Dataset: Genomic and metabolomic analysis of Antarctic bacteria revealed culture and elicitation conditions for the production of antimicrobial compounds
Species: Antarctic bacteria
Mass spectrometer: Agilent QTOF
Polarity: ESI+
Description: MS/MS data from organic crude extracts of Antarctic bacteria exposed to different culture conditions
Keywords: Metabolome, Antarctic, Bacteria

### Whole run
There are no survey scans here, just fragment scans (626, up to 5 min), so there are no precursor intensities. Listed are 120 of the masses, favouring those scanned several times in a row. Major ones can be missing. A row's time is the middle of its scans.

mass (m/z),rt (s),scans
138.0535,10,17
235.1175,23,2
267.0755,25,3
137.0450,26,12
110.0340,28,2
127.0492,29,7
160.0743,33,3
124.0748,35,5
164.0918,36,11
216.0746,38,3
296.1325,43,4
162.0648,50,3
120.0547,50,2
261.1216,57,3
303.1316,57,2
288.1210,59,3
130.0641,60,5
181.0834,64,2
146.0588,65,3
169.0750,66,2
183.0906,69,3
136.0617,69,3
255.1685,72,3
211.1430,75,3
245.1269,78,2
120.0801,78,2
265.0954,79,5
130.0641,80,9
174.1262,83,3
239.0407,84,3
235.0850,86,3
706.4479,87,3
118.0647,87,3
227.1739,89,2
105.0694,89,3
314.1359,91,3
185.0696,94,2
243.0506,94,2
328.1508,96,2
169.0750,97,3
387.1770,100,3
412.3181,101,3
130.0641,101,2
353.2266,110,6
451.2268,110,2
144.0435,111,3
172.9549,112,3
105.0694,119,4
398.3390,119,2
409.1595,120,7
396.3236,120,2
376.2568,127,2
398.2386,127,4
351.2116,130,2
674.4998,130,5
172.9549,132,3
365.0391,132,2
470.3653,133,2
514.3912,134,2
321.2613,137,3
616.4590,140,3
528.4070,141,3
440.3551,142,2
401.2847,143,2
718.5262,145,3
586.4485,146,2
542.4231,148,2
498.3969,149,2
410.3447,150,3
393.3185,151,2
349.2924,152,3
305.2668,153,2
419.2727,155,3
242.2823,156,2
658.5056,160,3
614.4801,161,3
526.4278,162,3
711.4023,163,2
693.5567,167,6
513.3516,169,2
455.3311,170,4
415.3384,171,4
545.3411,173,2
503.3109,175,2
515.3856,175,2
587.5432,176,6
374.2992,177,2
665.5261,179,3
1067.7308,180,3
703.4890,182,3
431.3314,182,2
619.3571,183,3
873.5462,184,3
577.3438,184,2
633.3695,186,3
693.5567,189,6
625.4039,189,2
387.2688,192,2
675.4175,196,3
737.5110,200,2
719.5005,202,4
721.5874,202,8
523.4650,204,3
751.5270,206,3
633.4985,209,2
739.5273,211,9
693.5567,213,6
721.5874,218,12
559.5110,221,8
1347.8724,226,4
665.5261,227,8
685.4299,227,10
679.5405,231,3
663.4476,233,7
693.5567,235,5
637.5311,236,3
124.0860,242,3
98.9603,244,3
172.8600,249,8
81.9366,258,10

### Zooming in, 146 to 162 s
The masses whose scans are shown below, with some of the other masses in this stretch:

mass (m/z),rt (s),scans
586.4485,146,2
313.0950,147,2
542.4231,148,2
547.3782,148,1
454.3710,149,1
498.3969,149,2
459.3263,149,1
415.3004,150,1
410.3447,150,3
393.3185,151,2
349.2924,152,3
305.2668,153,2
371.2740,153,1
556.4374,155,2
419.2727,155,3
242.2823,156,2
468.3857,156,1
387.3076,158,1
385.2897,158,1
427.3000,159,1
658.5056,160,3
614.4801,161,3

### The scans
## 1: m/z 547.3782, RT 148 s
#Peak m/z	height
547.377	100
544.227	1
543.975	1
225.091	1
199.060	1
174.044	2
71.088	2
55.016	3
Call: [M+Na]+ of C27H56O9; a weak lead is CCCCCCCCCCCOCCOCCOCCOCCOCCOCCOCCOCCO or something close to it. Another ion of the same compound would help confirm this.
Peak assignments:
- 547.377 C27H56NaO9+ (precursor)
- 199.060 C9H11O5+
- 55.016 CH4NaO+

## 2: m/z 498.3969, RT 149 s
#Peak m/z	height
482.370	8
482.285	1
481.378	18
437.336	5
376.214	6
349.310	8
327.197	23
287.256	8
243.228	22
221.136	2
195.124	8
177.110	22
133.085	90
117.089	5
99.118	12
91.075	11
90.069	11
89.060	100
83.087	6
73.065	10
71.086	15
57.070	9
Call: [M+NH4]+ of C25H52O8; a weak lead is CCCCCCCCCCCOCCOCCOCCOCCOCCOCCOCCO or something close to it. Class: Organooxygen compounds.
Peak assignments:
- 482.370 C24H52NO8+ loss of CH4
- 349.310 C23H41O2+
- 133.085 C6H13O3+
- 91.075 C4H11O2+
- 89.060 C4H9O2+
- 83.087 C6H11+
- 73.065 C4H9O+
- 71.086 C5H11+
- 57.070 C4H9+

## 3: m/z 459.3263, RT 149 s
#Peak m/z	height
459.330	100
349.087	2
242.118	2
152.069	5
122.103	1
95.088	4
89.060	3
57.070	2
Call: Ion formula C23H48NaO7+; adduct and structure open. Another ion of the same compound would help confirm this.

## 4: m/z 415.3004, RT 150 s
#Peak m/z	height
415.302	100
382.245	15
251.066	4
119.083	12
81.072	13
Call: Ion formula C21H44NaO6+; adduct and structure open. Another ion of the same compound would help confirm this.

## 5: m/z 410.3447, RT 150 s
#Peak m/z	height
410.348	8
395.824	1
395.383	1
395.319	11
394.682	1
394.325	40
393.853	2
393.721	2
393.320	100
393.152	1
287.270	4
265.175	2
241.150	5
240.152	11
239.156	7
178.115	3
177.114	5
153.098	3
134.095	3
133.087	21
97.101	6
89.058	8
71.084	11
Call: Likely formula C21H44O6 ([M+NH4]+, ion C21H48NO6+). Class: Organooxygen compounds.
Possible structures for C21H44O6 [M+NH4]+ (probability):
- 45% 2-[2-[2-[2-(2-undecoxyethoxy)ethoxy]ethoxy]ethoxy]ethanol, CCCCCCCCCCCOCCOCCOCCOCCOCCO
- 9% CC(C)CCCCCCCCOCCOCCOCCOCCOCCO
- 7% CCC(C)CCCCCCCOCCOCCOCCOCCOCCO
- 4% CCCCCCCC(C)CCOCCOCCOCCOCCOCCO
- 35% none of these
Peak assignments:
- 410.348 C21H48NO6+ (precursor)
- 393.320 C21H45O6+ loss of NH3
- 97.101 C7H13+
- 71.084 C5H11+

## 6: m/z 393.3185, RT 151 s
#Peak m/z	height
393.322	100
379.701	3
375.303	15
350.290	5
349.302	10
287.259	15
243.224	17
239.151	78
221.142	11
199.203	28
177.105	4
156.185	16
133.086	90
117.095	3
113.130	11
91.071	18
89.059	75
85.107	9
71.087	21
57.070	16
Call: Appears at about the same time as scan 5, and together they fit one molecule, C21H44O6, as [M+NH4]+ there and [M+H]+ here. [M+H]+ of C21H44O6; a weak lead is 2-[2-[2-[2-(2-undecoxyethoxy)ethoxy]ethoxy]ethoxy]ethanol, CCCCCCCCCCCOCCOCCOCCOCCOCCO or something close to it. A better scan would help confirm this.
Peak assignments:
- 393.322 C21H45O6+ (precursor)
- 287.259 C17H35O3+ loss of C4H10O3
- 199.203 C13H27O+ loss of C8H18O5
- 57.070 C4H9+

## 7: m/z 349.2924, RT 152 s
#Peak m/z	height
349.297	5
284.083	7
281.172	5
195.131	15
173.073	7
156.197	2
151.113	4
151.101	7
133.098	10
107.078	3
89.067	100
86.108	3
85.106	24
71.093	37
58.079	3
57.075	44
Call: Ion formula probably C19H41O5+. A better scan would help confirm this. Some main peaks are unassigned, so the spectrum may be mixed.

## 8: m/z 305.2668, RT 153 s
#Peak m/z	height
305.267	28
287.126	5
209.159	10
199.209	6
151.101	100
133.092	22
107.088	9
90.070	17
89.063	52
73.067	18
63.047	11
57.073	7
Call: Ion formula probably C17H37O4+. Some main peaks are unassigned, so the spectrum may be mixed.

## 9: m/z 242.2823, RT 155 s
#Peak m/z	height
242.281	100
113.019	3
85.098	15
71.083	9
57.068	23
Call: Ion formula C16H36N+; adduct and structure open. A better scan would help confirm this.

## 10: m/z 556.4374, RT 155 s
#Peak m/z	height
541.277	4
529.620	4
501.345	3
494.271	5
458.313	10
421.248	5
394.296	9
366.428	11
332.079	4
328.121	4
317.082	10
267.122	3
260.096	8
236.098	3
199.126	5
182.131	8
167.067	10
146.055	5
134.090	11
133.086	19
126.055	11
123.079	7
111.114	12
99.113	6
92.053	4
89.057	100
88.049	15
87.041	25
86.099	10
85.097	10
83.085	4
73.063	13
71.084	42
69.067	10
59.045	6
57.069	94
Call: Likely formula C28H58O9 ([M+NH4]+, ion C28H62NO9+). Some main peaks are unassigned, so the spectrum may be mixed.

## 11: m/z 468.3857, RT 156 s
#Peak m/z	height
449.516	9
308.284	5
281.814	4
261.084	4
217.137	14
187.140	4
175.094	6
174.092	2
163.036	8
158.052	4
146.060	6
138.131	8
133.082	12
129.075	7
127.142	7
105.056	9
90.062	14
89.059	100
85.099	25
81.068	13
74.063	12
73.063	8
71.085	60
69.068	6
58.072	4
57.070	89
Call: [M+NH4]+ of C24H50O7; a weak lead is Hexaethylene glycol monododecyl ether, CCCCCCCCCCCCOCCOCCOCCOCCOCCOCCO or something close to it. Class: Organooxygen compounds. A better scan would help confirm this.
Peak assignments:
- 81.068 C6H9+
- 73.063 C4H9O+
- 71.085 C5H11+
- 57.070 C4H9+

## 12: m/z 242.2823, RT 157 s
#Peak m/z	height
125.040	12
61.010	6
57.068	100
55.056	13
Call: Ion formula C16H36N+; adduct and structure open.
Peak assignments:
- 57.068 C4H9+ loss of C12H27N

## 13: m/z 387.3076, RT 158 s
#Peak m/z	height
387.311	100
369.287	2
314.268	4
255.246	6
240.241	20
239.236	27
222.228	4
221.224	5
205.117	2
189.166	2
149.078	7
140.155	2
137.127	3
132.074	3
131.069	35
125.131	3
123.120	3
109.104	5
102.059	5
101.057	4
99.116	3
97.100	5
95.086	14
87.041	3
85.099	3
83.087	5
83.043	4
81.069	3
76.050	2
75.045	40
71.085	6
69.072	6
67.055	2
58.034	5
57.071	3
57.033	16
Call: Likely formula C22H42O5 ([M+H]+, ion C22H43O5+). A better scan would help confirm this.
Peak assignments:
- 387.311 C22H43O5+ (precursor)
- 239.236 C16H31O+ loss of C6H12O4
- 221.224 C16H29+ loss of C6H14O5
- 131.069 C6H11O3+
- 125.131 C9H17+
- 99.116 C7H15+
- 97.100 C7H13+
- 95.086 C7H11+
- 81.069 C6H9+
- 75.045 C3H7O2+
- 71.085 C5H11+
- 67.055 C5H7+
- 57.071 C4H9+
- 57.033 C3H5O+

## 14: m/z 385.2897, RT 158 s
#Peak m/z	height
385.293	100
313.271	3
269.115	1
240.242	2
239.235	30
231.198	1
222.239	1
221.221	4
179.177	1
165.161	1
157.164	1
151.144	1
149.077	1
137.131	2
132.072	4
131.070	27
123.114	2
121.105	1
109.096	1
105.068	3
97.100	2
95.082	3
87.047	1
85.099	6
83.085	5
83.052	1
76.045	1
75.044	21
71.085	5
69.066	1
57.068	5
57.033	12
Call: Ion formula probably C20H42NaO5+.
Possible structures for C20H42O5 [M+Na]+ (probability):
- 24% 3-(2-hydroxy-3-tetradecoxypropoxy)propane-1,2-diol, CCCCCCCCCCCCCCOCC(O)COCC(O)CO
- 76% none of these
Peak assignments:
- 385.293 C20H42NaO5+ (precursor)
- 313.271 C19H37O3+
- 239.235 C16H31O+
- 131.070 C6H11O3+
- 97.100 C7H13+
- 83.085 C6H11+
- 75.044 C3H7O2+
- 71.085 C5H11+
- 57.068 C4H9+
- 57.033 C3H5O+

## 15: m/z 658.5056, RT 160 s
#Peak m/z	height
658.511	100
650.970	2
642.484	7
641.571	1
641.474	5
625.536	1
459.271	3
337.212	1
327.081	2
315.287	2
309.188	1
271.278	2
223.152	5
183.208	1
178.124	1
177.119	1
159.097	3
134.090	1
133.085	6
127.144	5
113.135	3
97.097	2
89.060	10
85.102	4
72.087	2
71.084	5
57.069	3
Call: Ion formula probably C33H72NO11+.
Possible structures for C33H68O11 [M+NH4]+ (probability):
- 38% C13-Alcohol-10-ethoxylate, CCCCCCCCCCCCCOCCOCCOCCOCCOCCOCCOCCOCCOCCOCCO
- 62% none of these
Peak assignments:
- 658.511 C33H72NO11+ (precursor)
- 337.212 C23H29O2+
- 315.287 C19H39O3+
- 309.188 C14H29O7+
- 223.152 C10H23O5+
- 133.085 C6H13O3+
- 89.060 C4H9O2+
- 85.102 C6H13+
- 71.084 C5H11+
- 57.069 C4H9+

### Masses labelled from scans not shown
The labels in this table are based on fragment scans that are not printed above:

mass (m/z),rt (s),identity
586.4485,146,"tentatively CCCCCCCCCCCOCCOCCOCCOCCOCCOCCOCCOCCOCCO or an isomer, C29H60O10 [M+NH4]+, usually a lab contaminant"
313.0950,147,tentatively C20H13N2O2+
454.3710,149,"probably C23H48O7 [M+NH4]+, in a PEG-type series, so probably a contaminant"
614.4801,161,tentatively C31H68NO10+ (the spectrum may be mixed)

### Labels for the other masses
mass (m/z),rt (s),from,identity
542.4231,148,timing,"probably [M+NH4]+ of the molecule that gives 547.3782 (tentatively CCCCCCCCCCCOCCOCCOCCOCCOCCOCCOCCOCCO or an isomer), usually a lab contaminant"
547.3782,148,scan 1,"tentatively CCCCCCCCCCCOCCOCCOCCOCCOCCOCCOCCOCCO or an isomer, C27H56O9 [M+Na]+, usually a lab contaminant"
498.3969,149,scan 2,"tentatively CCCCCCCCCCCOCCOCCOCCOCCOCCOCCOCCO or an isomer, C25H52O8 [M+NH4]+, usually a lab contaminant"
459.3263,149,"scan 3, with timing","probably [M+Na]+ of the molecule that gives 454.3710 (C23H48O7), in a PEG-type series, so probably a contaminant"
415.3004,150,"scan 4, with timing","probably [M+Na]+ of the molecule that gives 393.3185 (C21H44O6), usually a lab contaminant"
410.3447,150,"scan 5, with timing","probably [M+NH4]+ of the molecule that gives 393.3185 (C21H44O6), usually a lab contaminant"
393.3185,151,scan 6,"tentatively 2-[2-[2-[2-(2-undecoxyethoxy)ethoxy]ethoxy]ethoxy]ethanol or an isomer, C21H44O6 [M+H]+, usually a lab contaminant"
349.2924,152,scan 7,tentatively C19H41O5+ (the spectrum may be mixed)
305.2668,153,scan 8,tentatively C17H37O4+ (the spectrum may be mixed)
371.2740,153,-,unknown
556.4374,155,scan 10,probably C28H58O9 [M+NH4]+ (the spectrum may be mixed)
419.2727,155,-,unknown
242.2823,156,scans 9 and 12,probably C16H36N+
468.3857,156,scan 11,"tentatively Hexaethylene glycol monododecyl ether or an isomer, C24H50O7 [M+NH4]+, usually a lab contaminant"
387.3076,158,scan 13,probably C22H42O5 [M+H]+
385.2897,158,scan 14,tentatively C20H42NaO5+
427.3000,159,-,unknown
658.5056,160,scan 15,tentatively C33H72NO11+

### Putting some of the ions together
- At 148 s, 2 masses probably come from one molecule, tentatively CCCCCCCCCCCOCCOCCOCCOCCOCCOCCOCCOCCO or an isomer (C27H56O9), usually a lab contaminant: 547.3782 [M+Na]+ and 542.4231 [M+NH4]+.
- At 149 s, 2 masses probably come from one molecule, C23H48O7, in a PEG-type series, so probably a contaminant: 454.3710 [M+NH4]+ and 459.3263 [M+Na]+.
- At 151 s, 3 masses probably come from one molecule, tentatively 2-[2-[2-[2-(2-undecoxyethoxy)ethoxy]ethoxy]ethoxy]ethanol or an isomer (C21H44O6), usually a lab contaminant: 393.3185 [M+H]+, 415.3004 [M+Na]+ and 410.3447 [M+NH4]+.